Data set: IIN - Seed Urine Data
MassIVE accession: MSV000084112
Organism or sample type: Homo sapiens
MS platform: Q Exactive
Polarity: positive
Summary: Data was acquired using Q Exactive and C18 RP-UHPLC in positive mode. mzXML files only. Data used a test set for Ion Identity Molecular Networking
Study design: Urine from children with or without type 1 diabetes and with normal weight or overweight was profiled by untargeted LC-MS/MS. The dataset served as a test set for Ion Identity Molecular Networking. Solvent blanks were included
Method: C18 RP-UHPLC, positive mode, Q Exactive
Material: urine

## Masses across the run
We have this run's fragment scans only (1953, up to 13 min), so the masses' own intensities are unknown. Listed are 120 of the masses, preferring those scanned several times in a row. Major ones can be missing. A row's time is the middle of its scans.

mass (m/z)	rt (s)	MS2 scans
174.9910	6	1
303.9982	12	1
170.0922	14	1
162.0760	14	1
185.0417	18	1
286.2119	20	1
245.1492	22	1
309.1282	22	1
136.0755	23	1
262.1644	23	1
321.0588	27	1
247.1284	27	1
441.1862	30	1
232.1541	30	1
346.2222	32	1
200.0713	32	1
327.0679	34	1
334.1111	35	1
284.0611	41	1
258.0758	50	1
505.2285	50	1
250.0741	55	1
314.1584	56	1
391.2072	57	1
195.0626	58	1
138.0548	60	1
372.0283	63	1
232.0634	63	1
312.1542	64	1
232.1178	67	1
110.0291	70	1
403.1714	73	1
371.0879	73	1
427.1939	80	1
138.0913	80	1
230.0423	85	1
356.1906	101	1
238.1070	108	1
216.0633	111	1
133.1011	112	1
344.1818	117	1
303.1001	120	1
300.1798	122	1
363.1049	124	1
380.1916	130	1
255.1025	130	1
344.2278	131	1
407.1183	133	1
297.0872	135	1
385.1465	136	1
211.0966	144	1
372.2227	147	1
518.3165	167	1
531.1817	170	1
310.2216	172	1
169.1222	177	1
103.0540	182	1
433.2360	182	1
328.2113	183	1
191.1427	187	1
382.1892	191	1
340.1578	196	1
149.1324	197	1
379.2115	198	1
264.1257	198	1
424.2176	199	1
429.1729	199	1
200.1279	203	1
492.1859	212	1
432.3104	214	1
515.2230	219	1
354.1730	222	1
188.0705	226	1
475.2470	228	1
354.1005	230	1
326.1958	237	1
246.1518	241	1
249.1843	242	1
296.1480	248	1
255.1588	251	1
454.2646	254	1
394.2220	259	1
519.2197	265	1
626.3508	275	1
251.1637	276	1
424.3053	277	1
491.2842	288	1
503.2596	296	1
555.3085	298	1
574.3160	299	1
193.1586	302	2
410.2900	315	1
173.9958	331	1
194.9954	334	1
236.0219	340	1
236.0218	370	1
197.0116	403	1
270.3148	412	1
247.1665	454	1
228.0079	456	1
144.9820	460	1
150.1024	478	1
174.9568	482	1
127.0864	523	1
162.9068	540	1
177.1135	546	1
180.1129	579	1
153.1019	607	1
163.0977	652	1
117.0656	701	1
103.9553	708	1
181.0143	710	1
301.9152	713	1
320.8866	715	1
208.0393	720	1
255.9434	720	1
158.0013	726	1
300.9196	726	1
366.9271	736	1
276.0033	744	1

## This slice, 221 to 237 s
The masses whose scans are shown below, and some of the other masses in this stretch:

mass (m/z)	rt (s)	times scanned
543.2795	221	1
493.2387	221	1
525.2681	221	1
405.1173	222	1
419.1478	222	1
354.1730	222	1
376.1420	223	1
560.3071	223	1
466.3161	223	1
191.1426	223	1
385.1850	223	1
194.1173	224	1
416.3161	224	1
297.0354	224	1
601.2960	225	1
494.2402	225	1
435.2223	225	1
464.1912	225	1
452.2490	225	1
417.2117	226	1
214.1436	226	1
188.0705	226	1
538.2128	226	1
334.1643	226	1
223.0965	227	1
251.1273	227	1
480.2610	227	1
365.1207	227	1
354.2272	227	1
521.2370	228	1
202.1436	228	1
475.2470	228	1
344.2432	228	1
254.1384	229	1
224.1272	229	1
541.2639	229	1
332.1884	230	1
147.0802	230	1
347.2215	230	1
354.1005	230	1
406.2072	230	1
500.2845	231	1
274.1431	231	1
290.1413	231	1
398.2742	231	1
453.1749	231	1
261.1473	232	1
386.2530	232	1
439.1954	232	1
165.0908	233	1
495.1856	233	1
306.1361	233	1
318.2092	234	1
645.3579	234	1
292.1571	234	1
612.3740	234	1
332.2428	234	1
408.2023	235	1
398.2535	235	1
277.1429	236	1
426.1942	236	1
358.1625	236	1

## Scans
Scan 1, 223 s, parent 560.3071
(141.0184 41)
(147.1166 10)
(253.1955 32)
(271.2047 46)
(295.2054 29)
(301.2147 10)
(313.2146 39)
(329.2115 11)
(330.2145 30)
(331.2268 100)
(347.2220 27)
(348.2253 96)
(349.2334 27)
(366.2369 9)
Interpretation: Likely formula C27H42O11 ([M+NH4]+, ion C27H46NO11+).
Ranked candidates for C27H42O11 [M+NH4]+: Cortolone-3-glucuronide, CC12CC(OC3OC(C(=O)O)C(O)C(O)C3O)CCC1CCC1C2C(=O)CC2(C)C1CCC2(O)C(O)CO (19%); CC12CCC(OC3OC(C(=O)O)C(O)C(O)C3O)CC1CCC1C2C(=O)CC2(C)C1CCC2(O)C(O)CO (8%); CC(=O)C1CCC2C3CCC4CC(O)(OC5OC(C(=O)O)C(O)C(O)C5O)C(O)(O)CC4(C)C3CCC12C (5%); other (68%)
Fragment ions: m/z 141.0184 C6H5O4+; m/z 147.1166 C11H15+; m/z 253.1955 C19H25+; m/z 271.2047 C19H27O+; m/z 295.2054 C21H27O+; m/z 331.2268 C21H31O3+; m/z 347.2220 C21H31O4+

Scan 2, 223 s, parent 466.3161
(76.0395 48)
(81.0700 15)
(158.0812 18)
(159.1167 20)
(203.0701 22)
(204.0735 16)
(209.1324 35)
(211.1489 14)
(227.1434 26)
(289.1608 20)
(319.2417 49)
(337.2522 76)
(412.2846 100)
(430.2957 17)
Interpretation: [M+H]+ of glycocholic acid (C26H43NO6); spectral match. C1(O)CCC2(C)C(C1)CC(O)C1C2CC(O)C2(C)C(C(C)CCC(=O)NCC(=O)O)CCC12. Class: Lipids and lipid-like molecules > Steroids and steroid derivatives.
Fragment ions: m/z 76.0395 C2H6NO2+; m/z 81.0700 C6H9+; m/z 158.0812 C7H12NO3+; m/z 159.1167 C12H15+; m/z 209.1324 C16H17+; m/z 211.1489 C16H19+; m/z 227.1434 C16H19O+; m/z 319.2417 C24H31+; m/z 337.2522 C24H33O+; m/z 412.2846 C26H38NO3+ (loss of 3 H2O); m/z 430.2957 C26H40NO4+ (loss of 2 H2O)

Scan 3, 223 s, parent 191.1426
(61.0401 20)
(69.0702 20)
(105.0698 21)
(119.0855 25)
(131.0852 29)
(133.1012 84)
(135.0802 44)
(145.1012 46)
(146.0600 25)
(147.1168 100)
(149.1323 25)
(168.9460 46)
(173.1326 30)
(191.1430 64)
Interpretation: Composition C13H19O+; not identified further.
Fragment ions: m/z 69.0702 C5H9+; m/z 105.0698 C8H9+ (loss of C5H10O); m/z 119.0855 C9H11+ (loss of C4H8O); m/z 131.0852 C10H11+ (loss of C3H8O); m/z 133.1012 C10H13+ (loss of C3H6O); m/z 135.0802 C9H11O+ (loss of C4H8); m/z 145.1012 C11H13+ (loss of C2H6O); m/z 147.1168 C11H15+ (loss of C2H4O); m/z 149.1323 C11H17+ (loss of C2H2O); m/z 173.1326 C13H17+ (loss of H2O); m/z 191.1430 C13H19O+ (precursor)

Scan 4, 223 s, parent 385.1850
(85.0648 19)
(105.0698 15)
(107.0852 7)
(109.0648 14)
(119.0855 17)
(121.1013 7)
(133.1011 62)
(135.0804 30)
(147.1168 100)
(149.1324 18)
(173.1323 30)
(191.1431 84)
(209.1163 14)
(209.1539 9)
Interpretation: Likely formula C19H28O8 ([M+H]+, ion C19H29O8+).
Fragment ions: m/z 85.0648 C5H9O+; m/z 105.0698 C8H9+; m/z 107.0852 C8H11+; m/z 109.0648 C7H9O+; m/z 119.0855 C9H11+; m/z 121.1013 C9H13+; m/z 133.1011 C10H13+; m/z 135.0804 C9H11O+; m/z 147.1168 C11H15+; m/z 149.1324 C11H17+; m/z 173.1323 C13H17+; m/z 191.1431 C13H19O+; m/z 209.1163 C12H17O3+; m/z 209.1539 C13H21O2+

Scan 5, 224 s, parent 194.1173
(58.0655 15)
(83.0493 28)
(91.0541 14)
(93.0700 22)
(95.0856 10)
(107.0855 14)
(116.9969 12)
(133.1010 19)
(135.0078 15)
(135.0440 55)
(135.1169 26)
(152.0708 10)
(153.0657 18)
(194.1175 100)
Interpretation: Composition C11H16NO2+; not identified further.
Fragment ions: m/z 58.0655 C3H8N+; m/z 83.0493 C5H7O+; m/z 91.0541 C7H7+; m/z 93.0700 C7H9+; m/z 95.0856 C7H11+ (loss of C4H5NO2); m/z 107.0855 C8H11+ (loss of C3H5NO2); m/z 133.1010 C10H13+ (loss of CH3NO2); m/z 135.0440 C8H7O2+ (loss of C3H9N); m/z 135.1169 C10H15+ (loss of CHNO2); m/z 152.0708 C8H10NO2+ (loss of C3H6); m/z 194.1175 C11H16NO2+ (precursor)

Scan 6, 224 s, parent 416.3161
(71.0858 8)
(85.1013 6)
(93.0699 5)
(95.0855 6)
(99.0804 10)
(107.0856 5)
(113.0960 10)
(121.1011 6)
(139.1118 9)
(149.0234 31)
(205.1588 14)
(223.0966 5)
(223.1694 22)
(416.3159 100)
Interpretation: Level 4: C26H42NO3+.
Fragment ions: m/z 71.0858 C5H11+; m/z 85.1013 C6H13+; m/z 93.0699 C7H9+; m/z 95.0855 C7H11+; m/z 99.0804 C6H11O+; m/z 107.0856 C8H11+; m/z 113.0960 C7H13O+; m/z 121.1011 C9H13+; m/z 139.1118 C9H15O+; m/z 149.0234 C8H5O3+; m/z 205.1588 C14H21O+; m/z 223.1694 C14H23O2+; m/z 416.3159 C26H42NO3+ (precursor)

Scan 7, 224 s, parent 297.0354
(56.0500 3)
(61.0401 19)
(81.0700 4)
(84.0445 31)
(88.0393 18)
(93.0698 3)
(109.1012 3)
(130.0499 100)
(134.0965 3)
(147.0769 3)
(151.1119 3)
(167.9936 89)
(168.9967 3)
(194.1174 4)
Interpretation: Precursor loses C5H7NO3 to 167.9936. Small ions: 88.0393 C3H6NO2+, 84.0445 C4H6NO+. Ranked ion formulas (unconfirmed): C12H13N2O3S2+ 0.31.

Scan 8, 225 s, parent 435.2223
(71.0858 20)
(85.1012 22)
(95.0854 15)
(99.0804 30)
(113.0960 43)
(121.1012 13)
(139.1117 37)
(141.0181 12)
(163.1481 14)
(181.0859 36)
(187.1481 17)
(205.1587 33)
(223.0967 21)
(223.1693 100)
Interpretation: Likely formula C20H34O10 ([M+H]+, ion C20H35O10+). Class: Fatty Acyls.
Fragment ions: m/z 71.0858 C5H11+; m/z 85.1012 C6H13+; m/z 95.0854 C7H11+; m/z 99.0804 C6H11O+; m/z 113.0960 C7H13O+; m/z 121.1012 C9H13+; m/z 139.1117 C9H15O+; m/z 141.0181 C6H5O4+; m/z 163.1481 C12H19+; m/z 181.0859 C10H13O3+; m/z 187.1481 C14H19+; m/z 205.1587 C14H21O+; m/z 223.0967 C12H15O4+; m/z 223.1693 C14H23O2+

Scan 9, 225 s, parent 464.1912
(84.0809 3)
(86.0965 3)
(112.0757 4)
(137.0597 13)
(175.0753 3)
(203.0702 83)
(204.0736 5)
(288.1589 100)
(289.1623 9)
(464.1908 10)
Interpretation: Likely formula C23H29NO9 ([M+H]+, ion C23H30NO9+). Class: Organooxygen compounds.
Ranked candidates for C23H29NO9 [M+H]+: COc1cc(C=CC=CC(=O)N2CCCCC2)ccc1OC1OC(C(=O)O)C(O)C(O)C1O (in silico) (21%); COc1ccc(C=CC=CC(=O)N2CCCCC2)cc1OC1OC(C(=O)O)C(O)C(O)C1O (in silico) (3%); other (76%)
Fragment ions: m/z 112.0757 C6H10NO+; m/z 137.0597 C8H9O2+; m/z 203.0702 C12H11O3+; m/z 288.1589 C17H22NO3+; m/z 464.1908 C23H30NO9+ (precursor)

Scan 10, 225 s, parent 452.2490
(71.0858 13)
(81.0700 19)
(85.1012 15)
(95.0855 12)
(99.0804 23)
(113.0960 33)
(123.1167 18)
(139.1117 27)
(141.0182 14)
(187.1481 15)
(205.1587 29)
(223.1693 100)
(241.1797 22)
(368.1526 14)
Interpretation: Elutes with scan 8, and together they fit one molecule, C20H34O10, as [M+H]+ there and [M+NH4]+ here. So this ion is probably C20H38NO10+.
Fragment ions: m/z 71.0858 C5H11+; m/z 81.0700 C6H9+; m/z 85.1012 C6H13+; m/z 95.0855 C7H11+; m/z 99.0804 C6H11O+; m/z 113.0960 C7H13O+; m/z 123.1167 C9H15+; m/z 139.1117 C9H15O+; m/z 141.0182 C6H5O4+; m/z 187.1481 C14H19+; m/z 205.1587 C14H21O+; m/z 223.1693 C14H23O2+; m/z 241.1797 C14H25O3+

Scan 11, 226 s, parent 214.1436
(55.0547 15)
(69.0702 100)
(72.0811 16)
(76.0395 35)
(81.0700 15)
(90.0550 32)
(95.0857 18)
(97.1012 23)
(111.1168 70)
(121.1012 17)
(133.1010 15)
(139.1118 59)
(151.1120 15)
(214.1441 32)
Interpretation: Composition C11H20NO3+; not identified further. Class: Carboxylic acids and derivatives.
Fragment ions: m/z 55.0547 C4H7+; m/z 69.0702 C5H9+; m/z 72.0811 C4H10N+; m/z 76.0395 C2H6NO2+; m/z 81.0700 C6H9+; m/z 90.0550 C3H8NO2+; m/z 95.0857 C7H11+; m/z 97.1012 C7H13+; m/z 111.1168 C8H15+; m/z 121.1012 C9H13+ (loss of C2H7NO3); m/z 133.1010 C10H13+; m/z 139.1118 C9H15O+ (loss of C2H5NO2); m/z 151.1120 C10H15O+ (loss of CH5NO2); m/z 214.1441 C11H20NO3+ (precursor)

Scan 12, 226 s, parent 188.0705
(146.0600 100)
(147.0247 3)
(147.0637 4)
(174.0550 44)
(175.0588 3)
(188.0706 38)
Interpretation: Composition C11H10NO2+; not identified further.
Fragment ions: m/z 146.0600 C9H8NO+ (loss of C2H2O); m/z 174.0550 C10H8NO2+ (loss of CH2); m/z 188.0706 C11H10NO2+ (precursor)

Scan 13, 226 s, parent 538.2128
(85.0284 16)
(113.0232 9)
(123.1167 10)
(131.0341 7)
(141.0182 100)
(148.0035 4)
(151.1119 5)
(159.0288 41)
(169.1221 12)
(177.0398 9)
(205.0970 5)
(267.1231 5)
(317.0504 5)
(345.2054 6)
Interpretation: Likely formula C22H32O14 ([M+NH4]+, ion C22H36NO14+).
Fragment ions: m/z 85.0284 C4H5O2+; m/z 113.0232 C5H5O3+; m/z 123.1167 C9H15+; m/z 131.0341 C5H7O4+; m/z 141.0182 C6H5O4+; m/z 151.1119 C10H15O+; m/z 159.0288 C6H7O5+; m/z 169.1221 C10H17O2+; m/z 177.0398 C6H9O6+; m/z 267.1231 C14H19O5+; m/z 317.0504 C12H13O10+; m/z 345.2054 C21H29O4+

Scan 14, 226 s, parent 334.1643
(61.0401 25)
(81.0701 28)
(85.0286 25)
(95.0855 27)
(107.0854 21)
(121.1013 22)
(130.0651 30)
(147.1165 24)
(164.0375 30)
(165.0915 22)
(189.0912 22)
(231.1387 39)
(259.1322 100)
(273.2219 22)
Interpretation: Composition C18H24NO5+; not identified further.
Fragment ions: m/z 81.0701 C6H9+; m/z 85.0286 C4H5O2+; m/z 95.0855 C7H11+; m/z 107.0854 C8H11+; m/z 121.1013 C9H13+; m/z 130.0651 C9H8N+; m/z 147.1165 C11H15+; m/z 165.0915 C10H13O2+; m/z 189.0912 C12H13O2+; m/z 231.1387 C15H19O2+; m/z 259.1322 C16H19O3+ (loss of C2H5NO2)

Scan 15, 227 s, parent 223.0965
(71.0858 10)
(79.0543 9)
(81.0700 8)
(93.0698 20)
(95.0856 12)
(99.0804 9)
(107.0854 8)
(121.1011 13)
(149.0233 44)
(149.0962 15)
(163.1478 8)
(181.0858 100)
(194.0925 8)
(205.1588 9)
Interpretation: Likely formula C12H14O4 ([M+H]+, ion C12H15O4+).
Fragment ions: m/z 71.0858 C5H11+; m/z 79.0543 C6H7+; m/z 81.0700 C6H9+; m/z 93.0698 C7H9+; m/z 95.0856 C7H11+; m/z 99.0804 C6H11O+; m/z 107.0854 C8H11+; m/z 121.1011 C9H13+; m/z 149.0233 C8H5O3+ (loss of C4H10O); m/z 149.0962 C10H13O+ (loss of C2H2O3); m/z 181.0858 C10H13O3+ (loss of C2H2O)

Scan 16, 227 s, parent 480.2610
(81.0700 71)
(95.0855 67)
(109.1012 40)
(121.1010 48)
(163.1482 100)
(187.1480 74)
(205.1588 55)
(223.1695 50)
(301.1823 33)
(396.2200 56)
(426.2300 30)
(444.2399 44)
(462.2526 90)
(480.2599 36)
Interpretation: Precursor loses 2 H2O to 444.2399, 3 H2O to 426.2300. Small ions: 163.1482 C12H19+, 121.1010 C9H13+, 109.1012 C8H13+, 95.0855 C7H11+, 81.0700 C6H9+. Ranked ion formulas (unconfirmed): C22H42NO8S+ 0.22.

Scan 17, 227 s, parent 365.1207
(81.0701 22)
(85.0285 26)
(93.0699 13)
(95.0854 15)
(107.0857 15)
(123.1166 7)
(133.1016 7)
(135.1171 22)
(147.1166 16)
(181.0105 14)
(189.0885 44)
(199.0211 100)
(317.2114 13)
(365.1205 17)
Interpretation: Likely formula C16H22O8 ([M+Na]+, ion C16H22NaO8+).
Fragment ions: m/z 81.0701 C6H9+; m/z 85.0285 C4H5O2+; m/z 93.0699 C7H9+; m/z 95.0854 C7H11+; m/z 107.0857 C8H11+; m/z 123.1166 C9H15+; m/z 133.1016 C10H13+; m/z 135.1171 C10H15+; m/z 147.1166 C11H15+; m/z 181.0105 C6H6NaO5+; m/z 189.0885 C10H14NaO2+; m/z 199.0211 C6H8NaO6+; m/z 365.1205 C16H22NaO8+ (precursor)

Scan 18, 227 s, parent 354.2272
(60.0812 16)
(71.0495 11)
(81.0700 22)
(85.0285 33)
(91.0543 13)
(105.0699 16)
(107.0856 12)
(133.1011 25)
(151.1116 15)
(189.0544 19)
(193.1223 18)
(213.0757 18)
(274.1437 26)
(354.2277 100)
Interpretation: acylcarnitine; CAR 12:3;O; C19H31NO5; [M+H]+. The places of the oxygens and of any double bond are not determined.
Fragment ions: m/z 60.0812 C3H10N+; m/z 71.0495 C4H7O+; m/z 81.0700 C6H9+; m/z 85.0285 C4H5O2+; m/z 91.0543 C7H7+; m/z 105.0699 C8H9+; m/z 107.0856 C8H11+; m/z 133.1011 C10H13+; m/z 151.1116 C10H15O+; m/z 189.0544 C11H9O3+; m/z 193.1223 C12H17O2+; m/z 213.0757 C10H13O5+; m/z 274.1437 C16H20NO3+; m/z 354.2277 C19H32NO5+ (precursor)

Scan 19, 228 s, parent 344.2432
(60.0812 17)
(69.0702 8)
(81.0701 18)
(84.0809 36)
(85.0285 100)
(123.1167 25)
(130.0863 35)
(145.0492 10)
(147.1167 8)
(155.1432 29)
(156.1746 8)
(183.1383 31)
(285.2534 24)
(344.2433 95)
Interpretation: acylcarnitine; CAR 11:1;O; C18H33NO5; [M+H]+. The places of the oxygens and of any double bond are not determined.
Fragment ions: m/z 60.0812 C3H10N+; m/z 69.0702 C5H9+; m/z 81.0701 C6H9+; m/z 84.0809 C5H10N+; m/z 85.0285 C4H5O2+; m/z 123.1167 C9H15+; m/z 130.0863 C6H12NO2+; m/z 145.0492 C6H9O4+; m/z 147.1167 C11H15+; m/z 155.1432 C10H19O+; m/z 156.1746 C10H22N+; m/z 183.1383 C11H19O2+; m/z 344.2433 C18H34NO5+ (precursor)

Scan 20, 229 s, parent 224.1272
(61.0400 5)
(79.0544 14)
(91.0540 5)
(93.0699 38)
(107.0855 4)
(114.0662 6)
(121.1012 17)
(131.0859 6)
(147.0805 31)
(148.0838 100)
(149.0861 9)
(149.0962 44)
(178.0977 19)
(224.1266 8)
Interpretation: Composition C12H18NO3+; not identified further. This scan alone may not settle the call.
Fragment ions: m/z 79.0544 C6H7+; m/z 91.0540 C7H7+; m/z 93.0699 C7H9+; m/z 107.0855 C8H11+; m/z 121.1012 C9H13+; m/z 131.0859 C10H11+ (loss of C2H7NO3); m/z 147.0805 C10H11O+ (loss of C2H7NO2); m/z 149.0962 C10H13O+ (loss of C2H5NO2); m/z 224.1266 C12H18NO3+ (precursor)

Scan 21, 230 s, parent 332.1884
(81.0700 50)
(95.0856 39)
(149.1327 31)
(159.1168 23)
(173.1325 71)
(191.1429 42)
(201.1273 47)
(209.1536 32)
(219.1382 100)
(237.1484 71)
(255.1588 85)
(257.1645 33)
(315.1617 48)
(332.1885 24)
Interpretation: Composition C16H30NO4S+; not identified further.
Fragment ions: m/z 81.0700 C6H9+; m/z 95.0856 C7H11+; m/z 149.1327 C11H17+; m/z 159.1168 C12H15+; m/z 173.1325 C13H17+; m/z 191.1429 C13H19O+; m/z 201.1273 C14H17O+; m/z 209.1536 C13H21O2+; m/z 219.1382 C14H19O2+; m/z 237.1484 C14H21O3+; m/z 255.1588 C14H23O4+ (loss of C2H7NS); m/z 315.1617 C16H27O4S+ (loss of NH3); m/z 332.1885 C16H30NO4S+ (precursor)

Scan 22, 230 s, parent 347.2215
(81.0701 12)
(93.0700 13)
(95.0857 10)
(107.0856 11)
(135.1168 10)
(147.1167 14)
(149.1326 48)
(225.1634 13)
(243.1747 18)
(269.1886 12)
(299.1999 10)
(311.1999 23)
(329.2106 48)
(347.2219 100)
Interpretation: Composition C21H31O4+; not identified further. Class: Steroids and steroid derivatives.
Fragment ions: m/z 81.0701 C6H9+; m/z 93.0700 C7H9+; m/z 95.0857 C7H11+; m/z 107.0856 C8H11+; m/z 135.1168 C10H15+; m/z 147.1167 C11H15+; m/z 149.1326 C11H17+; m/z 225.1634 C17H21+; m/z 243.1747 C17H23O+; m/z 299.1999 C20H27O2+ (loss of CH4O2); m/z 311.1999 C21H27O2+ (loss of 2 H2O); m/z 329.2106 C21H29O3+ (loss of H2O); m/z 347.2219 C21H31O4+ (precursor)

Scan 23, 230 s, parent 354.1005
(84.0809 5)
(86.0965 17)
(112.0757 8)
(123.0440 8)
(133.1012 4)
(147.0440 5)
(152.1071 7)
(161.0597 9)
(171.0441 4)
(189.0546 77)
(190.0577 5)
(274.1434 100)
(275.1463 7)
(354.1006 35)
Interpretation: Likely formula C16H19NO6S ([M+H]+, ion C16H20NO6S+).
Ranked candidates for C16H19NO6S [M+H]+: O=C(C=CC=Cc1ccc(OS(=O)(=O)O)c(O)c1)N1CCCCC1 (in silico) (6%); O=C(C=CC=Cc1ccc(O)c(OS(=O)(=O)O)c1)N1CCCCC1 (in silico) (5%); other (89%)
Fragment ions: m/z 84.0809 C5H10N+; m/z 86.0965 C5H12N+; m/z 112.0757 C6H10NO+; m/z 123.0440 C7H7O2+; m/z 133.1012 C10H13+; m/z 147.0440 C9H7O2+; m/z 152.1071 C9H14NO+; m/z 161.0597 C10H9O2+; m/z 171.0441 C11H7O2+; m/z 189.0546 C11H9O3+; m/z 274.1434 C16H20NO3+ (loss of SO3); m/z 354.1006 C16H20NO6S+ (precursor)

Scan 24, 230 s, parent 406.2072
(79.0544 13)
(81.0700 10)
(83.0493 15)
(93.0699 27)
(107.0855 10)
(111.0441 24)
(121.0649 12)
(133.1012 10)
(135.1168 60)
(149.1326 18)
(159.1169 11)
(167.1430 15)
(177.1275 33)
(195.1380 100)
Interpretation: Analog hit: 2-[2-[(Z)-pent-2-enyl]-3-[3,4,5-trihydroxy-6-(hydroxymethyl)oxan-2-yl]oxycyclopentyl]acetic acid | CCC=CCC1C(CC(=O)O)CCC1OC1OC(CO)C(O)C(O)C1O | [M+NH4]+ | delta +13.9793 | +O -H2. Formula C18H28O9, [M+NH4]+. Treat the relationship as a lead only.
Fragment ions: m/z 79.0544 C6H7+; m/z 81.0700 C6H9+; m/z 83.0493 C5H7O+; m/z 93.0699 C7H9+; m/z 107.0855 C8H11+; m/z 111.0441 C6H7O2+; m/z 121.0649 C8H9O+; m/z 133.1012 C10H13+; m/z 135.1168 C10H15+; m/z 149.1326 C11H17+; m/z 159.1169 C12H15+; m/z 177.1275 C12H17O+; m/z 195.1380 C12H19O2+

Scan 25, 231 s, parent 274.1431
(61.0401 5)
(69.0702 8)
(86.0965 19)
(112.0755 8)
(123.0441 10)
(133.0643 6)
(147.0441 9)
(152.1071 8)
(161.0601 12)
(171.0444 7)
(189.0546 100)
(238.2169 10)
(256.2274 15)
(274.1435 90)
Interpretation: Composition C16H20NO3+; not identified further.
Fragment ions: m/z 69.0702 C5H9+; m/z 86.0965 C5H12N+; m/z 112.0755 C6H10NO+; m/z 123.0441 C7H7O2+; m/z 133.0643 C9H9O+; m/z 147.0441 C9H7O2+; m/z 152.1071 C9H14NO+; m/z 161.0601 C10H9O2+; m/z 171.0444 C11H7O2+; m/z 189.0546 C11H9O3+ (loss of C5H11N); m/z 274.1435 C16H20NO3+ (precursor)

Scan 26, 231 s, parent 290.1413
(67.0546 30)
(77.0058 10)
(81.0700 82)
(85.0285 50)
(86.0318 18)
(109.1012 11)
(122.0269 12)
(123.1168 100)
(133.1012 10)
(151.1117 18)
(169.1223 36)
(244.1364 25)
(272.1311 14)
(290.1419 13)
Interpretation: Ion formula probably C13H24NO4S+.
Fragment ions: m/z 67.0546 C5H7+; m/z 77.0058 C2H5OS+; m/z 81.0700 C6H9+; m/z 85.0285 C4H5O2+; m/z 109.1012 C8H13+; m/z 122.0269 C3H8NO2S+; m/z 123.1168 C9H15+; m/z 133.1012 C10H13+; m/z 151.1117 C10H15O+; m/z 169.1223 C10H17O2+; m/z 244.1364 C12H22NO2S+ (loss of CH2O2); m/z 272.1311 C13H22NO3S+ (loss of H2O); m/z 290.1419 C13H24NO4S+ (precursor)

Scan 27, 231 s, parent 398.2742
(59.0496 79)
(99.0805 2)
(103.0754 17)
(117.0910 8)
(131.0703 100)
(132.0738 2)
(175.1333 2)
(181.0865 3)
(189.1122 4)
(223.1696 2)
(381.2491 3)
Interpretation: Likely formula C18H36O8 ([M+NH4]+, ion C18H40NO8+). Class: Organooxygen compounds.
Ranked candidates for C18H36O8 [M+NH4]+: CC(O)COC(C)COC(C)COC(C)COC(C)COC(C)C(=O)O (in silico) (20%); CC(O)COC(C)COC(C)COC(C)C(=O)OC(C)COC(C)CO (3%); other (77%)
Fragment ions: m/z 59.0496 C3H7O+; m/z 103.0754 C5H11O2+; m/z 117.0910 C6H13O2+; m/z 131.0703 C6H11O3+

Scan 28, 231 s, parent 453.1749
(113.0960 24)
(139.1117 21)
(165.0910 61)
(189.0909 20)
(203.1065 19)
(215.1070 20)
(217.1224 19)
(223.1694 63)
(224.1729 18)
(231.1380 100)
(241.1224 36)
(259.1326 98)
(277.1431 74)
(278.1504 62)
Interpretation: Likely formula C22H28O10 ([M+H]+, ion C22H29O10+).
Fragment ions: m/z 113.0960 C7H13O+; m/z 139.1117 C9H15O+; m/z 165.0910 C10H13O2+; m/z 189.0909 C12H13O2+; m/z 203.1065 C13H15O2+; m/z 215.1070 C14H15O2+; m/z 217.1224 C14H17O2+; m/z 223.1694 C14H23O2+; m/z 231.1380 C15H19O2+; m/z 241.1224 C16H17O2+; m/z 259.1326 C16H19O3+; m/z 277.1431 C16H21O4+; m/z 278.1504 C16H22O4+•

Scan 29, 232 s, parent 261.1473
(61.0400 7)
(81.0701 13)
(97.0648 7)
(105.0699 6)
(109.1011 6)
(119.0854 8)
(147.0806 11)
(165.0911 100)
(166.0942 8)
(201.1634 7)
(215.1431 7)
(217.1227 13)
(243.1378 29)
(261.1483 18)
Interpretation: Composition C16H21O3+; not identified further. Class: Benzopyrans.
Fragment ions: m/z 81.0701 C6H9+; m/z 97.0648 C6H9O+; m/z 105.0699 C8H9+; m/z 109.1011 C8H13+; m/z 119.0854 C9H11+; m/z 147.0806 C10H11O+; m/z 165.0911 C10H13O2+ (loss of C6H8O); m/z 215.1431 C15H19O+ (loss of CH2O2); m/z 217.1227 C14H17O2+ (loss of C2H4O); m/z 243.1378 C16H19O2+ (loss of H2O); m/z 261.1483 C16H21O3+ (precursor)

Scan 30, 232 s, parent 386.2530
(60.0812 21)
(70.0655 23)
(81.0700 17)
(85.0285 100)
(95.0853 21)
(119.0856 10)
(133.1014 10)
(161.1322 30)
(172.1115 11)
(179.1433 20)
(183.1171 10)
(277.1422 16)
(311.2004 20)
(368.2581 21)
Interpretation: Fragments are those of a acylcarnitine. Mass fits CAR 13:2;O2, C20H35NO6, as [M+H]+. The places of the oxygens and of any double bond are not determined.
Fragment ions: m/z 60.0812 C3H10N+; m/z 70.0655 C4H8N+; m/z 81.0700 C6H9+; m/z 85.0285 C4H5O2+; m/z 95.0853 C7H11+; m/z 119.0856 C9H11+; m/z 133.1014 C10H13+; m/z 161.1322 C12H17+; m/z 172.1115 C12H14N+; m/z 179.1433 C12H19O+; m/z 183.1171 C14H15+

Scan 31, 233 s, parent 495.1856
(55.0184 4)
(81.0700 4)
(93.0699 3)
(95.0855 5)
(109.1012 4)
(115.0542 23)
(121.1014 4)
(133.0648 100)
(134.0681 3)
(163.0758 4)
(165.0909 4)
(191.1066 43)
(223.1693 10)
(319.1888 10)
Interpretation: Small ions: 115.0542 C9H7+, 95.0855 C7H11+.

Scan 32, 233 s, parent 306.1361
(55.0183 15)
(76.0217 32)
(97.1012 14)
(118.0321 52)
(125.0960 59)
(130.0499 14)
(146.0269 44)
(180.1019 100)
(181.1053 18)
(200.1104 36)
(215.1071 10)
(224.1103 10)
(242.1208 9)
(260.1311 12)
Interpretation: Likely formula C13H23NO5S ([M+H]+, ion C13H24NO5S+). Class: Carboxylic acids and derivatives.
Fragment ions: m/z 55.0183 C3H3O+; m/z 76.0217 C2H6NS+; m/z 97.1012 C7H13+; m/z 118.0321 C4H8NOS+; m/z 125.0960 C8H13O+; m/z 130.0499 C5H8NO3+; m/z 146.0269 C5H8NO2S+; m/z 180.1019 C10H14NO2+; m/z 200.1104 C10H18NOS+; m/z 224.1103 C12H18NOS+; m/z 242.1208 C12H20NO2S+ (loss of CH2O2 + H2O); m/z 260.1311 C12H22NO3S+ (loss of CH2O2)

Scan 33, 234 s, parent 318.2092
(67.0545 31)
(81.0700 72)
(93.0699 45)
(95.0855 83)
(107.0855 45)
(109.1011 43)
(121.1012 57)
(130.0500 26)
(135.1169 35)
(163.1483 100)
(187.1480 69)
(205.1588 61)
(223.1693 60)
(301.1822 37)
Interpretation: Composition C16H32NO3S+; not identified further.
Fragment ions: m/z 67.0545 C5H7+; m/z 81.0700 C6H9+; m/z 93.0699 C7H9+; m/z 95.0855 C7H11+; m/z 107.0855 C8H11+; m/z 109.1011 C8H13+; m/z 121.1012 C9H13+; m/z 135.1169 C10H15+; m/z 163.1483 C12H19+; m/z 187.1480 C14H19+; m/z 205.1588 C14H21O+; m/z 223.1693 C14H23O2+; m/z 301.1822 C16H29O3S+ (loss of NH3)

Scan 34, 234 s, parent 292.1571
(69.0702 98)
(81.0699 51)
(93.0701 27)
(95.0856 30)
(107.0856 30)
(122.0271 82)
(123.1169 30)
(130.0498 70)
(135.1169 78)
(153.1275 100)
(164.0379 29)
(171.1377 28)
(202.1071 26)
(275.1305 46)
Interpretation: Likely formula C13H25NO4S ([M+H]+, ion C13H26NO4S+). Class: Carboxylic acids and derivatives.
Ranked candidates for C13H25NO4S [M+H]+: CCCCCCCC(CC(=O)O)SCC(N)C(=O)O (in silico) (17%); other (83%)
Fragment ions: m/z 69.0702 C5H9+; m/z 81.0699 C6H9+; m/z 93.0701 C7H9+; m/z 95.0856 C7H11+; m/z 107.0856 C8H11+; m/z 122.0271 C3H8NO2S+; m/z 123.1169 C9H15+; m/z 130.0498 C5H8NO3+; m/z 135.1169 C10H15+; m/z 153.1275 C10H17O+; m/z 164.0379 C5H10NO3S+; m/z 171.1377 C10H19O2+; m/z 202.1071 C9H16NO4+ (loss of C4H10S); m/z 275.1305 C13H23O4S+ (loss of NH3)

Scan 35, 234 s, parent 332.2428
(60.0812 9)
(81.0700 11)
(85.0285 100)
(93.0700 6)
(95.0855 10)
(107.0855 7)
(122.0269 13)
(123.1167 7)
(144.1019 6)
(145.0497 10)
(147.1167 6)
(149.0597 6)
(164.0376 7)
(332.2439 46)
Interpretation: Level 3: CAR 10:0;O | C17H33NO5 | [M+H]+.
Fragment ions: m/z 60.0812 C3H10N+; m/z 81.0700 C6H9+; m/z 85.0285 C4H5O2+; m/z 93.0700 C7H9+; m/z 95.0855 C7H11+; m/z 107.0855 C8H11+; m/z 123.1167 C9H15+; m/z 144.1019 C7H14NO2+; m/z 145.0497 C6H9O4+; m/z 147.1167 C11H15+; m/z 149.0597 C9H9O2+; m/z 332.2439 C17H34NO5+ (precursor)

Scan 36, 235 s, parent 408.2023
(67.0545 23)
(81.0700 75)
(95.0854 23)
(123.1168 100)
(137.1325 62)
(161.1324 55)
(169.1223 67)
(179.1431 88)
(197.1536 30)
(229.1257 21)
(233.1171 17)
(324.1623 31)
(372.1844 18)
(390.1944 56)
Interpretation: Ranked ion formulas (unconfirmed): C21H30NO7+ 0.79. The first would be C21H29NO7 as [M+H]+. Assuming C21H30NO7+: assigned ions: 233.1171 C14H17O3+, 197.1536 C12H21O2+, 179.1431 C12H19O+, 169.1223 C10H17O2+, 161.1324 C12H17+, 137.1325 C10H17+, 123.1168 C9H15+, 95.0854 C7H11+, 81.0700 C6H9+, 67.0545 C5H7+.

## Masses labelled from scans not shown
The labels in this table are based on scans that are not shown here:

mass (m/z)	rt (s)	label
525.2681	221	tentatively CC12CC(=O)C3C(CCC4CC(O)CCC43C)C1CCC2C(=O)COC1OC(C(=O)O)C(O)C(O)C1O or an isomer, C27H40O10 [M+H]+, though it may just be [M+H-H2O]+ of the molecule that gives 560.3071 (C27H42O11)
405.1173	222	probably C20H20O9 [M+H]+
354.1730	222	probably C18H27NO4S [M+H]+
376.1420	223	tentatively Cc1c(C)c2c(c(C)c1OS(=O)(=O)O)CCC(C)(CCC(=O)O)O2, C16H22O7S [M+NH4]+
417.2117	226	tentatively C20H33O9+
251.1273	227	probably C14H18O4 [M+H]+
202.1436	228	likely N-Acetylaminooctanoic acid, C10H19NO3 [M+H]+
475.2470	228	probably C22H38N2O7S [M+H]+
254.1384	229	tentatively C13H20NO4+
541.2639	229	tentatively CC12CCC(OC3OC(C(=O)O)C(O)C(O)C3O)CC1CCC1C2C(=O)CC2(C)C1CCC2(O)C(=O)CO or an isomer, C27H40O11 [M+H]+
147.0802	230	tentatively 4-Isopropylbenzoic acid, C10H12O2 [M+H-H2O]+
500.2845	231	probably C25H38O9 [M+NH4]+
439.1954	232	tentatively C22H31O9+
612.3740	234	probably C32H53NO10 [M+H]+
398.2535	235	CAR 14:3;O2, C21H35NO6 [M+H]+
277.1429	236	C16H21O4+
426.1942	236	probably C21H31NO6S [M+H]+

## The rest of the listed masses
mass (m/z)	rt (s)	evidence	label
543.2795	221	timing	probably [M+H]+ of the molecule that gives 560.3071 (C27H42O11)
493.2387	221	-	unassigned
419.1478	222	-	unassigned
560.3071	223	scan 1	probably C27H42O11 [M+NH4]+
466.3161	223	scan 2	putatively glycocholic acid, C26H43NO6 [M+H]+
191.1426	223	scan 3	C13H19O+
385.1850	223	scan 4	probably C19H28O8 [M+H]+
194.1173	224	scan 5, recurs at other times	C11H16NO2+ (perhaps background, or a peak's tail)
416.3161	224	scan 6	C26H42NO3+
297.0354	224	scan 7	unassigned
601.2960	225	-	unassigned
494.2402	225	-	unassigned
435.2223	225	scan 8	probably C20H34O10 [M+H]+
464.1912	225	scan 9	probably C23H29NO9 [M+H]+
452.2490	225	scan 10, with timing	probably [M+NH4]+ of the molecule that gives 435.2223 (C20H34O10)
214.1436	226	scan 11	C11H20NO3+
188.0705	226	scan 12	C11H10NO2+
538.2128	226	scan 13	probably C22H32O14 [M+NH4]+
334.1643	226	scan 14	C18H24NO5+
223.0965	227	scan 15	probably C12H14O4 [M+H]+
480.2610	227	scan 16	unassigned
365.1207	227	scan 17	probably C16H22O8 [M+Na]+
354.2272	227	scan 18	CAR 12:3;O, C19H31NO5 [M+H]+
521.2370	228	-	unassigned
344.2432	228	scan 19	CAR 11:1;O, C18H33NO5 [M+H]+
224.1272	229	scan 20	probably C12H18NO3+
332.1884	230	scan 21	C16H30NO4S+
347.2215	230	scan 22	C21H31O4+
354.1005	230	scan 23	probably C16H19NO6S [M+H]+
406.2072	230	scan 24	probably C18H28O9 [M+NH4]+
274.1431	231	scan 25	C16H20NO3+
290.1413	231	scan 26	tentatively C13H24NO4S+
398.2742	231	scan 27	probably C18H36O8 [M+NH4]+
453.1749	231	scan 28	probably C22H28O10 [M+H]+
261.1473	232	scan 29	C16H21O3+
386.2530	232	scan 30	CAR 13:2;O2, C20H35NO6 [M+H]+
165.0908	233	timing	probably [M+H]+ of the molecule that gives 147.0802 (tentatively 4-Isopropylbenzoic acid)
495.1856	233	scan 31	unassigned
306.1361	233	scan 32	probably C13H23NO5S [M+H]+
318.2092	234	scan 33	C16H32NO3S+
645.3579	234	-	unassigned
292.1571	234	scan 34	probably C13H25NO4S [M+H]+
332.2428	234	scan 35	CAR 10:0;O, C17H33NO5 [M+H]+
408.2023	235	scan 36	unassigned
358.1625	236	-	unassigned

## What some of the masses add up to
- At 223 s, 2 masses probably come from one molecule, C27H42O11: 560.3071 [M+NH4]+ and 543.2795 [M+H]+.
- At 225 s, 2 masses probably come from one molecule, C20H34O10: 435.2223 [M+H]+ and 452.2490 [M+NH4]+.
- At 230 s, 2 masses probably come from one molecule, tentatively 4-Isopropylbenzoic acid (C10H12O2): 147.0802 [M+H-H2O]+ and 165.0908 [M+H]+.